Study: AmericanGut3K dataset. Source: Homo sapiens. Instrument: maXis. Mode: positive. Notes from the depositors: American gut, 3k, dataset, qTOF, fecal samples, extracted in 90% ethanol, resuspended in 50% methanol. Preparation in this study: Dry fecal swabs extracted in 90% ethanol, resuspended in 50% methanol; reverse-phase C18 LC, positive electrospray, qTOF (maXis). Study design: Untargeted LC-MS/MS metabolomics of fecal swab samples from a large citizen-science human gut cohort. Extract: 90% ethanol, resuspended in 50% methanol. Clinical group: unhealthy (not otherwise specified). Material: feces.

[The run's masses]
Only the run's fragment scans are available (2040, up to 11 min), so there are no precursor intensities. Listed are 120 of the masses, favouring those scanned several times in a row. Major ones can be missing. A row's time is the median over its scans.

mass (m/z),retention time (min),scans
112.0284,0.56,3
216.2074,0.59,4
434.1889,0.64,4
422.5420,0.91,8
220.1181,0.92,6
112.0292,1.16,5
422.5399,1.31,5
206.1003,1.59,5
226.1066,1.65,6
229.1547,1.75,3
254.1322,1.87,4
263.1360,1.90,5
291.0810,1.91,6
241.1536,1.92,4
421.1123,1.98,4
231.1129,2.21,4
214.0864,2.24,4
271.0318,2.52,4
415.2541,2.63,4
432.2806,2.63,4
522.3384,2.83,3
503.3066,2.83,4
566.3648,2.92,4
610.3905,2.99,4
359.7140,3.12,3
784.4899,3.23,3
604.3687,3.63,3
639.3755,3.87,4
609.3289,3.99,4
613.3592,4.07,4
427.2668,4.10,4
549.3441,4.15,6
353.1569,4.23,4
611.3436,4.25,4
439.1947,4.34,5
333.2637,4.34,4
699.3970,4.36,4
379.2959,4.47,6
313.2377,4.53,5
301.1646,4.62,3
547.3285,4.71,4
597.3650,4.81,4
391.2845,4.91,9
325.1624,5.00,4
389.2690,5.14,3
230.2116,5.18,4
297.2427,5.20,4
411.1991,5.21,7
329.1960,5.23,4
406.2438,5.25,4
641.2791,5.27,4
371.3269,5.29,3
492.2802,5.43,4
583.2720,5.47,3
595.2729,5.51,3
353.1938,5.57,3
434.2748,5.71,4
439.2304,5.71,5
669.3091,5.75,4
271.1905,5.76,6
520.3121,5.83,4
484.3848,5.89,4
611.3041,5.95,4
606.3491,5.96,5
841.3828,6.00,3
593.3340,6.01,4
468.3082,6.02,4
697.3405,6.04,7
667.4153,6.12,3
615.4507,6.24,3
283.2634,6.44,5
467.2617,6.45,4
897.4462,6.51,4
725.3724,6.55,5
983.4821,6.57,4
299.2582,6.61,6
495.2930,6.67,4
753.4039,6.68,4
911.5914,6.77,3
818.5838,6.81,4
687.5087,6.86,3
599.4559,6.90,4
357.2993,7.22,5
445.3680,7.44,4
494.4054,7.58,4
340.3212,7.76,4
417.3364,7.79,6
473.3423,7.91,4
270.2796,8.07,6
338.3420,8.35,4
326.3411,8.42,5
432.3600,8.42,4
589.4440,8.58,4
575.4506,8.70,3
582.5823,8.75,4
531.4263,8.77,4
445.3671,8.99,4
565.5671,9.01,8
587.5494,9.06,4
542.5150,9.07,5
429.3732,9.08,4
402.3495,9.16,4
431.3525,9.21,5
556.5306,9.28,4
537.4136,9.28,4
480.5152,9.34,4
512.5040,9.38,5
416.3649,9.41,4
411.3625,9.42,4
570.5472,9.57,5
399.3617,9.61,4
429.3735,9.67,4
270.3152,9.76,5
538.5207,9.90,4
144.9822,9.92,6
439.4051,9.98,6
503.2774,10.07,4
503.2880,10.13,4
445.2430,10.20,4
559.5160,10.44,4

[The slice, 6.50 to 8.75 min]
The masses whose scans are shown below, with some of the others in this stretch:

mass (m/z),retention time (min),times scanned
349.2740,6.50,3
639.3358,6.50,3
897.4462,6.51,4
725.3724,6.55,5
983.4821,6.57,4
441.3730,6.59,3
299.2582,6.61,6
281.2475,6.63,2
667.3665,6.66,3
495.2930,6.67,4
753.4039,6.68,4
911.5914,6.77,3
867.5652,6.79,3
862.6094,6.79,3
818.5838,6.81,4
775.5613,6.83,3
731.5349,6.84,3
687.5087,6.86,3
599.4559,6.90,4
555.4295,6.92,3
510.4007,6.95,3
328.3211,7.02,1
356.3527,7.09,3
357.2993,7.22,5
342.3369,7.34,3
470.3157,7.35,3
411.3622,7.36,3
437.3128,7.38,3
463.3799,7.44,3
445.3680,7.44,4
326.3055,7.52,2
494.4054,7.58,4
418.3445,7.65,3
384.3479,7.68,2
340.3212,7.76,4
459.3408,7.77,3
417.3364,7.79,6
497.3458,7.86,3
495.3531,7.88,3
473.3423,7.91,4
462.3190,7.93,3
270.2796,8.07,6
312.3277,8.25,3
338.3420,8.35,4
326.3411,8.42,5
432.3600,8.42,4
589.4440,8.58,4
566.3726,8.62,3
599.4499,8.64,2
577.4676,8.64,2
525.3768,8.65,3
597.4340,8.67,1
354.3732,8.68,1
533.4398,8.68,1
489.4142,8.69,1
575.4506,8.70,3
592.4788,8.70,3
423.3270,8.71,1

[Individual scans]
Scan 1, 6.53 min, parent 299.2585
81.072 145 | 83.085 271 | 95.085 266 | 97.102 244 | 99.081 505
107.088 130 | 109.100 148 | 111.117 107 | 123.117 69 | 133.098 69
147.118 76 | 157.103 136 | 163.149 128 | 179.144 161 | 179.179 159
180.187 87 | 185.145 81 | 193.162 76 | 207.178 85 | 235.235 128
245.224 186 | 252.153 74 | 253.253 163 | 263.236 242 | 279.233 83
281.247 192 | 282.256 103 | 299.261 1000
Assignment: Neutral losses: H2O to 281.247, CH2O2 to 253.253. Fragments with one fitting formula: 123.117 C9H15+, 111.117 C8H15+.

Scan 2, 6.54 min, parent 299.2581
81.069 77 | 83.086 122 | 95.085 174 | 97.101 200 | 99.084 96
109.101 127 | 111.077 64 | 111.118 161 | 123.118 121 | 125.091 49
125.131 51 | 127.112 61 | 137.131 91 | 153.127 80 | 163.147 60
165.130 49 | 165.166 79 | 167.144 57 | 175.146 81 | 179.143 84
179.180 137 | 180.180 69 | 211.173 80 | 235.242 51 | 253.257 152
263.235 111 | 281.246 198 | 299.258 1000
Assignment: Composition C18H35O3+; not identified further.

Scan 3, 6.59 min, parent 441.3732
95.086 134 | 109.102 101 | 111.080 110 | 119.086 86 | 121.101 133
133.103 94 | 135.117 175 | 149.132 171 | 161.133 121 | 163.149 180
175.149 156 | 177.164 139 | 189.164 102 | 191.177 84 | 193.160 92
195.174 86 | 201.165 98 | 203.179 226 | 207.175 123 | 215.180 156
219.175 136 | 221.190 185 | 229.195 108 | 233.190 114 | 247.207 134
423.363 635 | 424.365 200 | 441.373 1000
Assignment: Composition C30H49O2+; not identified further. Confidence 1.00. Likely class: Prenol lipids.
Peaks:
95.086 C7H11+
109.102 C8H13+
111.080 C7H11O+
119.086 C9H11+
121.101 C9H13+
135.117 C10H15+
149.132 C11H17+
161.133 C12H17+
163.149 C12H19+
175.149 C13H19+
177.164 C13H21+
189.164 C14H21+
193.160 C13H21O+
195.174 C13H23O+
201.165 C15H21+
203.179 C15H23+
207.175 C14H23O+
215.180 C16H23+
219.175 C15H23O+
221.190 C15H25O+
229.195 C17H25+
233.190 C16H25O+
247.207 C17H27O+
423.363 C30H47O+ loss of H2O
441.373 C30H49O2+ (precursor)

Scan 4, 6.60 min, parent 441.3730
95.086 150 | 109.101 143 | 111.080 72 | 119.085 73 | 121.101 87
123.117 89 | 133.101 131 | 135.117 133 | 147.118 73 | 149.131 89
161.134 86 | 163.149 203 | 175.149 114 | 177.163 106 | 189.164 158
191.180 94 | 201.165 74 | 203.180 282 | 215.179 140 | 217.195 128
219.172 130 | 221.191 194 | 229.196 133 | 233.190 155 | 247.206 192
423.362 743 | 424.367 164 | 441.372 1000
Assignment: Composition C30H49O2+; not identified further. Confidence 1.00. Likely class: Prenol lipids.
Peaks:
95.086 C7H11+
109.101 C8H13+
111.080 C7H11O+
119.085 C9H11+
121.101 C9H13+
123.117 C9H15+
133.101 C10H13+
135.117 C10H15+
163.149 C12H19+
175.149 C13H19+
177.163 C13H21+
189.164 C14H21+
191.180 C14H23+
201.165 C15H21+
203.180 C15H23+
215.179 C16H23+
217.195 C16H25+
233.190 C16H25O+
247.206 C17H27O+
423.362 C30H47O+ loss of H2O
441.372 C30H49O2+ (precursor)

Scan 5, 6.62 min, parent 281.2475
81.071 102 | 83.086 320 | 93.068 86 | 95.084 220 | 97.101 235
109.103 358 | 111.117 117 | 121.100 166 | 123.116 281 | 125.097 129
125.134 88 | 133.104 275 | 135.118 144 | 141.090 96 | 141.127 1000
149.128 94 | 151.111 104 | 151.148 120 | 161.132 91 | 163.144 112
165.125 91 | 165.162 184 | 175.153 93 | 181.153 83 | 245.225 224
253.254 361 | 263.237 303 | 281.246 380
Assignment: Composition C18H33O2+; not identified further. Confidence 1.00.
Peaks:
83.086 C6H11+
97.101 C7H13+
111.117 C8H15+
121.100 C9H13+
123.116 C9H15+
125.097 C8H13O+
135.118 C10H15+
141.127 C9H17O+
151.111 C10H15O+
151.148 C11H19+
253.254 C17H33O+ loss of CO
263.237 C18H31O+ loss of H2O
281.246 C18H33O2+ (precursor)

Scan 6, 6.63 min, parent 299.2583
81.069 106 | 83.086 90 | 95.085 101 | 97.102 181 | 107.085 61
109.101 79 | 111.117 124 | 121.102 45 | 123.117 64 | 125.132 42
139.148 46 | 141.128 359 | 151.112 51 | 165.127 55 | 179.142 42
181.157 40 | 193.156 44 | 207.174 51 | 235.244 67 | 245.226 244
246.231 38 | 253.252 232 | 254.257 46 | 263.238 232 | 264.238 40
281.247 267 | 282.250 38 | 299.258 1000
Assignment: Composition C18H35O3+; not identified further. Confidence 1.00. Likely class: Fatty Acyls.
Peaks:
81.069 C6H9+
83.086 C6H11+
95.085 C7H11+
97.102 C7H13+
107.085 C8H11+
109.101 C8H13+
111.117 C8H15+
121.102 C9H13+
123.117 C9H15+
125.132 C9H17+
139.148 C10H19+
141.128 C9H17O+
151.112 C10H15O+
245.226 C18H29+ loss of 3 H2O
253.252 C17H33O+ loss of CH2O2
281.247 C18H33O2+ loss of H2O
299.258 C18H35O3+ (precursor)

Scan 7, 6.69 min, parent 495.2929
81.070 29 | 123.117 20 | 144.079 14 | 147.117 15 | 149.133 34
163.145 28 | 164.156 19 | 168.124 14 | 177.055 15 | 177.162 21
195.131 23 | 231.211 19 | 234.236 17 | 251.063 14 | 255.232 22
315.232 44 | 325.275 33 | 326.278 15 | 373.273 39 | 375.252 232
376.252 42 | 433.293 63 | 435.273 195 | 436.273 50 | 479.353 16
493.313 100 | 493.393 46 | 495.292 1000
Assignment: Ion C25H44NaO8+, likely [M+Na]+ of C25H44O8; structure open. Confidence 0.92. Likely class: Carboxylic acids and derivatives.
Peaks:
81.070 C6H9+
123.117 C9H15+
147.117 C11H15+
149.133 C11H17+
177.055 C10H9O3+
231.211 C17H27+
255.232 C16H31O2+
325.275 C20H37O3+
373.273 C24H37O3+
375.252 C23H35O4+
433.293 C24H42NaO5+ loss of CH2O3
435.273 C23H40NaO6+ loss of C2H4O2
495.292 C25H44NaO8+ (precursor)

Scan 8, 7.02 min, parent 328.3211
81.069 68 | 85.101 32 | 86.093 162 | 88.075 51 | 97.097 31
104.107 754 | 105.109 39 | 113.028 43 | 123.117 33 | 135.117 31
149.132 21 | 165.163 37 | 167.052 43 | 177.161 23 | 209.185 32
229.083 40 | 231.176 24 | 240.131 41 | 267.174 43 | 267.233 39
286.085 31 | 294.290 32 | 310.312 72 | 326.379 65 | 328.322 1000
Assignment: Composition C20H42NO2+; not identified further. Confidence 0.99.
Peaks:
81.069 C6H9+
85.101 C6H13+
104.107 C5H14NO+
123.117 C9H15+
135.117 C10H15+
165.163 C12H21+
328.322 C20H42NO2+ (precursor)

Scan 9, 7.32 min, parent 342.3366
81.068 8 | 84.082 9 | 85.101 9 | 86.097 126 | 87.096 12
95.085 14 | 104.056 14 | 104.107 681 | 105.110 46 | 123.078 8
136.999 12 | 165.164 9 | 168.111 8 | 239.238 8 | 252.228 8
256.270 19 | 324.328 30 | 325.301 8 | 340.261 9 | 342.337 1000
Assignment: Ion C21H44NO2+, likely [M+H]+ of C21H43NO2; structure open. Confidence 0.93.
Peaks:
86.097 C5H12N+
104.107 C5H14NO+
342.337 C21H44NO2+ (precursor)

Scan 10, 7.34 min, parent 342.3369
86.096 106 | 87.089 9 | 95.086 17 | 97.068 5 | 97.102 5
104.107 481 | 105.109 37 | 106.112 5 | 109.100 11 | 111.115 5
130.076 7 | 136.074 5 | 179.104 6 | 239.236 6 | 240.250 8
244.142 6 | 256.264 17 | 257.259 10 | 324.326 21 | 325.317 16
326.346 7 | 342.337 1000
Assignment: Ion C21H44NO2+, likely [M+H]+ of C21H43NO2; structure open. Confidence 0.92.
Peaks:
86.096 C5H12N+
104.107 C5H14NO+
324.326 C21H42NO+ loss of H2O
342.337 C21H44NO2+ (precursor)

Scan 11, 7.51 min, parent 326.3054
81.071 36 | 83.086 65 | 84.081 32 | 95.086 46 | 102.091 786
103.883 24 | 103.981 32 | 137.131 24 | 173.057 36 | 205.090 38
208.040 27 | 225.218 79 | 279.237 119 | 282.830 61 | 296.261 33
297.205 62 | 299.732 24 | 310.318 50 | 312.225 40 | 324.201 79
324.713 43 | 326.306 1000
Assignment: Composition C20H40NO2+; not identified further. Confidence 0.98.
Candidates for C20H39NO2 [M+H]+, with the chance of each:
N-(4-oxopentyl)pentadecanamide, CCCCCCCCCCCCCCC(=O)NCCCC(C)=O: 24%
other: 76%
Peaks:
83.086 C6H11+
84.081 C5H10N+
95.086 C7H11+
102.091 C5H12NO+
326.306 C20H40NO2+ (precursor)

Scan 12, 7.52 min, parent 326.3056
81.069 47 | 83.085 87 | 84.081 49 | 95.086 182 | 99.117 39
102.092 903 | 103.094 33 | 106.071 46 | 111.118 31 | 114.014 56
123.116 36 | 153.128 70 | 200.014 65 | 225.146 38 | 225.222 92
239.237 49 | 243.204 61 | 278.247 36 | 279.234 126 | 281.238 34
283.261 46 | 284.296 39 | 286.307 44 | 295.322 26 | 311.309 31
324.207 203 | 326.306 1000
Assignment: Composition C20H40NO2+; not identified further. Confidence 1.00.
Peaks:
83.085 C6H11+
84.081 C5H10N+
95.086 C7H11+
99.117 C7H15+
102.092 C5H12NO+
153.128 C10H17O+
225.222 C15H29O+
239.237 C16H31O+ loss of C4H9NO
326.306 C20H40NO2+ (precursor)

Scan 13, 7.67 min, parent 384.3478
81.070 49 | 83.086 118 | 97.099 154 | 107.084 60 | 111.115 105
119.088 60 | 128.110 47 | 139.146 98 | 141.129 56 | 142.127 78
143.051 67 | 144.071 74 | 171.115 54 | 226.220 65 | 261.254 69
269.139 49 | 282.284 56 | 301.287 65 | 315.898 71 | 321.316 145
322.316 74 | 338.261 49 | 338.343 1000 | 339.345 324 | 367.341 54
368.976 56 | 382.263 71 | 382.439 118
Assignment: Composition C23H46NO3+; not identified further. Confidence 0.97.
Peaks:
81.070 C6H9+
83.086 C6H11+
321.316 C22H41O+ loss of CH5NO2
338.343 C22H44NO+ loss of CH2O2

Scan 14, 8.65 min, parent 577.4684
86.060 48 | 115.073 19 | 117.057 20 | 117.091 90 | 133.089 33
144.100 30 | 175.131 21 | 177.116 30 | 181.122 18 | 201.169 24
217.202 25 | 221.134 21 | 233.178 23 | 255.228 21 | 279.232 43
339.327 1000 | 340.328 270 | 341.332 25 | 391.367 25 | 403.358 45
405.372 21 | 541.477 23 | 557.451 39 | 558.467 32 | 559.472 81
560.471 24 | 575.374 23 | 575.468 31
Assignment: Ion C32H65O8+, likely [M+H]+ of C32H64O8; structure open. Confidence 0.93.
Candidates for C32H64O8 [M+H]+, with the chance of each:
CCCCCCCCCCCCCCCCCC(=O)OCCCCOCCOCCOCCOCCOCCO: 19%
CCCCCCCCCCCCCCCCCCCC(=O)OCCOCCOCCOCCOCCOCCO (in silico): 13%
CCCCCCCCC=CCCCCCCCCOCCOCCOCCOCCOCCOCCOCCO: 3%
other: 65%
Peaks:
117.091 C6H13O2+
279.232 C18H31O2+
339.327 C22H43O2+

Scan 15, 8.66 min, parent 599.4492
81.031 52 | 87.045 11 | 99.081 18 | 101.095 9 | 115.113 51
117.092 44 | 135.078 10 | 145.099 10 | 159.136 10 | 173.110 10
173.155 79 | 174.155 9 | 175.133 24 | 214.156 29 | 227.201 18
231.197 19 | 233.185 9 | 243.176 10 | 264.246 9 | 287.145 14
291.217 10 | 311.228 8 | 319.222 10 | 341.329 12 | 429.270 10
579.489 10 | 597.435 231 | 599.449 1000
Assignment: Elutes with scan 14, and the two masses fit one molecule, C32H64O8, as [M+H]+ there and [M+Na]+ here. That would make the ion C32H64NaO8+.

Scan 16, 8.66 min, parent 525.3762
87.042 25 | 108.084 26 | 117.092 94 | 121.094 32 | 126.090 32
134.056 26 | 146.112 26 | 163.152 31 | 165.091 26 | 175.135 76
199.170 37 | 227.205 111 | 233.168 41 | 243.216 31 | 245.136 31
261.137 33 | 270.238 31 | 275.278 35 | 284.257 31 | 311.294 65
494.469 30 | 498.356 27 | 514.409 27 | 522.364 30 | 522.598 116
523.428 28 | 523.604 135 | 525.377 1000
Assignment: Composition C28H54NaO7+; not identified further. This ion alone may not settle the call.

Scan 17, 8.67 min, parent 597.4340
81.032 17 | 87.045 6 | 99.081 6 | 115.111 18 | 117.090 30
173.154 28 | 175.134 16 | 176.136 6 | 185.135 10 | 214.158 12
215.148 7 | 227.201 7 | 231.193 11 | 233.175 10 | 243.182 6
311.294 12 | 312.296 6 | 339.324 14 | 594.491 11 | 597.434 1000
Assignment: Tentative composition C32H62NaO8+. This ion alone may not settle the call. Confidence 0.74.
Peaks:
81.032 C3H6NaO+
87.045 C4H7O2+
99.081 C6H11O+
115.111 C7H15O+
117.090 C6H13O2+
173.154 C10H21O2+
227.201 C14H27O2+
233.175 C12H25O4+
311.294 C20H39O2+
597.434 C32H62NaO8+ (precursor)

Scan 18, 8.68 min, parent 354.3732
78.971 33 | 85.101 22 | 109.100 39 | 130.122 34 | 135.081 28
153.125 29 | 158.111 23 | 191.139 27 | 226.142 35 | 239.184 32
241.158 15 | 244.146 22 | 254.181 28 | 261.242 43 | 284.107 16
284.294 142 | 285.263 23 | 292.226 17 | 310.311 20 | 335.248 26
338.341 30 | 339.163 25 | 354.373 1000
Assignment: Ion C23H48NO+, likely [M+H]+ of C23H47NO; structure open.

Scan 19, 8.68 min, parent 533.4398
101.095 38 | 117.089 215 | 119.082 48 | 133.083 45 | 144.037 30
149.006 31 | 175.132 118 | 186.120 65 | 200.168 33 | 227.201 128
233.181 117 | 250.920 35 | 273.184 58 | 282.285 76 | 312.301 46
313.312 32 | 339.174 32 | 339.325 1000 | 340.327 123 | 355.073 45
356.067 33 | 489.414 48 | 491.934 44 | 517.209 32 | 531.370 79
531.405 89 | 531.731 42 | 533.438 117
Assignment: Ion C30H61O7+, likely [M+H]+ of C30H60O7; structure open. This scan alone may not settle the call. Confidence 0.91.
Candidates for C30H60O7 [M+H]+, with the chance of each:
CCCCCCCCCCCCCCCCCCCC(=O)OCCOCCOCCOCCOCCO (in silico): 13%
other: 87%
Peaks:
175.132 C9H19O3+
227.201 C14H27O2+
339.325 C22H43O2+
489.414 C28H57O6+ loss of C2H4O
533.438 C30H61O7+ (precursor)

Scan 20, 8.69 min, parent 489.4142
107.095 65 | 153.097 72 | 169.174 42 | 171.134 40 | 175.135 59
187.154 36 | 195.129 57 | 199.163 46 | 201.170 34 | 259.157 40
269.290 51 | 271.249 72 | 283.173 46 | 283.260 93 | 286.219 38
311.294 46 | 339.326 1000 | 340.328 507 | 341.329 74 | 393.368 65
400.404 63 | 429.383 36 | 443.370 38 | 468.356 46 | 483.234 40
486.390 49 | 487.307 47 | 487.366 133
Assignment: Ion C28H57O6+, likely [M+H]+ of C28H56O6; structure open. Confidence 0.92. Likely class: Fatty Acyls. This scan alone may not settle the call.
Candidates for C28H56O6 [M+H]+, with the chance of each:
CCCCCCCCCCCCCCCCCCCC(=O)OCCOCCOCCOCCO (in silico): 17%
other: 83%
Peaks:
311.294 C20H39O2+
339.326 C22H43O2+

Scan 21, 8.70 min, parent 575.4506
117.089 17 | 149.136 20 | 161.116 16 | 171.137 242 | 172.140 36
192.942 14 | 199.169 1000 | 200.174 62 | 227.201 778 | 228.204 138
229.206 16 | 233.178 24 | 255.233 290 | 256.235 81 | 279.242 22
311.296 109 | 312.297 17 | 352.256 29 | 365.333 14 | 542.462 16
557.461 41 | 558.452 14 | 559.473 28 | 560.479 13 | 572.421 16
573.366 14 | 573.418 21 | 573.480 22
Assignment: Tentatively CCCCCCCCCCCC(=O)OCCOCCOCCOCCOCCOC(=O)CCCCCCCCC or a related isomer (C32H62O8, [M+H]+). Confidence 0.70. Likely class: Glycerolipids.
Peaks:
171.137 C10H19O2+
199.169 C12H23O2+
227.201 C14H27O2+
255.233 C16H31O2+

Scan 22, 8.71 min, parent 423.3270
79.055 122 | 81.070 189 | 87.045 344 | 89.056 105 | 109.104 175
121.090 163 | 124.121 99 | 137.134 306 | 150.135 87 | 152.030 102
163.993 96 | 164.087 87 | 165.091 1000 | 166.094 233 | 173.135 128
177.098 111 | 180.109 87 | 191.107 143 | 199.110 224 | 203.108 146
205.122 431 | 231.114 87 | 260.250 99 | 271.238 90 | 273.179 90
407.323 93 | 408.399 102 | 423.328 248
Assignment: Tentative composition C29H43O2+. This scan alone may not settle the call. Confidence 0.84.
Candidates, with the chance of each:
Vatiquinone, CC(C)=CCCC(C)=CCCC(C)=CCCC(C)(O)CCC1=C(C)C(=O)C(C)=C(C)C1=O as [M+H-H2O]+: 24%
CC(C)=CCCC(C)=CC=CC(C)=CCCC1(C)CCc2c(C)c(O)c(C)c(C)c2O1 as [M+H]+: 14%
C=CC1CC(=O)C(CC=C(C)CCC=C(C)CCC=C(C)CCC=C(C)C)=C(C)C1=O as [M+H]+: 5%
other: 57%
Peaks:
79.055 C6H7+
81.070 C6H9+
87.045 C4H7O2+
165.091 C10H13O2+
191.107 C12H15O2+
205.122 C13H17O2+
423.328 C29H43O2+ (precursor)

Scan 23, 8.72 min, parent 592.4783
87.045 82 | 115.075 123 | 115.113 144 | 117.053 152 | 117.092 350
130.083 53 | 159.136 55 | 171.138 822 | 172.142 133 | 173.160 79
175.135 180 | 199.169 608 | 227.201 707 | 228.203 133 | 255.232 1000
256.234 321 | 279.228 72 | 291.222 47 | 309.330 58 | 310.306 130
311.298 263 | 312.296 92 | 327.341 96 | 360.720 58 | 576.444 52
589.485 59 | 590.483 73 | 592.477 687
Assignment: Elutes with scan 21, and the two masses fit one molecule, C32H62O8, as [M+H]+ there and [M+NH4]+ here. The ion is then C32H66NO8+.
Peaks:
115.075 C6H11O2+
117.092 C6H13O2+
171.138 C10H19O2+
199.169 C12H23O2+
227.201 C14H27O2+
255.232 C16H31O2+
592.477 C32H66NO8+ (precursor)

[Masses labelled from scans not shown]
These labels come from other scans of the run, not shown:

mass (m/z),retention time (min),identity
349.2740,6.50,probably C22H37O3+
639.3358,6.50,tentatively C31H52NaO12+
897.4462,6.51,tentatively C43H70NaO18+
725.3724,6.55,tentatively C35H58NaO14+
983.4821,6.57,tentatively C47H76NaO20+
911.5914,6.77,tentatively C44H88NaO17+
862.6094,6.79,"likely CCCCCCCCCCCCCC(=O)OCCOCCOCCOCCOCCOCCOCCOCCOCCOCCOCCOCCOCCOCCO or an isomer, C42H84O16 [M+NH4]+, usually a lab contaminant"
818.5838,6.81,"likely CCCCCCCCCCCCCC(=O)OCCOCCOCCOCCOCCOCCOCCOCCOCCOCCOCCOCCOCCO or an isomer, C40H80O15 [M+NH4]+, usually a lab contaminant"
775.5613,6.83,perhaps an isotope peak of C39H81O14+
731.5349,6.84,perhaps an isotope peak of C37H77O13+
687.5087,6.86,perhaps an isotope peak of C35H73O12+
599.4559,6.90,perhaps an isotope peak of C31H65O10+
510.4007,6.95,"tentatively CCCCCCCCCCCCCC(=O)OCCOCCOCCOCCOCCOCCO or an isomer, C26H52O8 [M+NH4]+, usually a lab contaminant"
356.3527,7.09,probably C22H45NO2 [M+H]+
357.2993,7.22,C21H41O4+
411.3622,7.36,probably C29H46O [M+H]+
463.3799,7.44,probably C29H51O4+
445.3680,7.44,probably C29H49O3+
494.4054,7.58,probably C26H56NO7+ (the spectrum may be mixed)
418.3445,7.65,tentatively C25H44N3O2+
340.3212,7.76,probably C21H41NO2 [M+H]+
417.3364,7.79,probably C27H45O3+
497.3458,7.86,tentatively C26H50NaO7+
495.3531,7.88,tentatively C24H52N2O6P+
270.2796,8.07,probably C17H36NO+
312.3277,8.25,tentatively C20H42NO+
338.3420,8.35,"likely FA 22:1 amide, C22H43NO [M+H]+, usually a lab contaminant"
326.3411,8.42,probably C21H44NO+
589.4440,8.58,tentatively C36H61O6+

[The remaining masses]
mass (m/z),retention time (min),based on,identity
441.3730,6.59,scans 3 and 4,C30H49O2+
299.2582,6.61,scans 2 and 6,probably C18H35O3+
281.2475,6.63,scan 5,C18H33O2+
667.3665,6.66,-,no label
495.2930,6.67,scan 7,probably C25H44O8 [M+Na]+
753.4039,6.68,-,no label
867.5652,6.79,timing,"probably [M+Na]+ of the molecule that gives 862.6094 (C42H84O16), usually a lab contaminant"
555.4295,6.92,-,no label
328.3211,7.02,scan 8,C20H42NO2+
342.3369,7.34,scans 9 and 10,probably C21H43NO2 [M+H]+
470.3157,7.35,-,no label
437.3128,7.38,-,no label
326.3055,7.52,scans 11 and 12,C20H40NO2+
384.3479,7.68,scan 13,C23H46NO3+
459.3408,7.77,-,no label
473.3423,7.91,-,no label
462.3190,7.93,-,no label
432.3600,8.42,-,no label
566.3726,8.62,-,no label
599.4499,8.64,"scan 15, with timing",probably [M+Na]+ of the molecule that gives 577.4676 (C32H64O8)
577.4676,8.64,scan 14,probably C32H64O8 [M+H]+
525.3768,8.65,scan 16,probably C28H54NaO7+
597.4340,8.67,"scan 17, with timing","probably [M+Na]+ of the molecule that gives 575.4506 (C32H62O8), usually a lab contaminant"
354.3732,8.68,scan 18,probably C23H47NO [M+H]+
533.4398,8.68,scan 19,probably C30H60O7 [M+H]+
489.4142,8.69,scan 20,probably C28H56O6 [M+H]+
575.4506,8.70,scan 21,"tentatively CCCCCCCCCCCC(=O)OCCOCCOCCOCCOCCOC(=O)CCCCCCCCC or an isomer, C32H62O8 [M+H]+, usually a lab contaminant"
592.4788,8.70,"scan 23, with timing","probably [M+NH4]+ of the molecule that gives 575.4506 (C32H62O8), usually a lab contaminant"
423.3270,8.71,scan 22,tentatively C29H43O2+

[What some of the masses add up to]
- At 6.79 min, 2 masses probably come from one molecule, likely CCCCCCCCCCCCCC(=O)OCCOCCOCCOCCOCCOCCOCCOCCOCCOCCOCCOCCOCCOCCO or an isomer (C42H84O16), usually a lab contaminant: 862.6094 [M+NH4]+ and 867.5652 [M+Na]+.
- At 8.64 min, 2 masses probably come from one molecule, C32H64O8: 577.4676 [M+H]+ and 599.4499 [M+Na]+.
- At 8.70 min, 3 masses probably come from one molecule, tentatively CCCCCCCCCCCC(=O)OCCOCCOCCOCCOCCOC(=O)CCCCCCCCC or an isomer (C32H62O8), usually a lab contaminant: 575.4506 [M+H]+, 597.4340 [M+Na]+ and 592.4788 [M+NH4]+.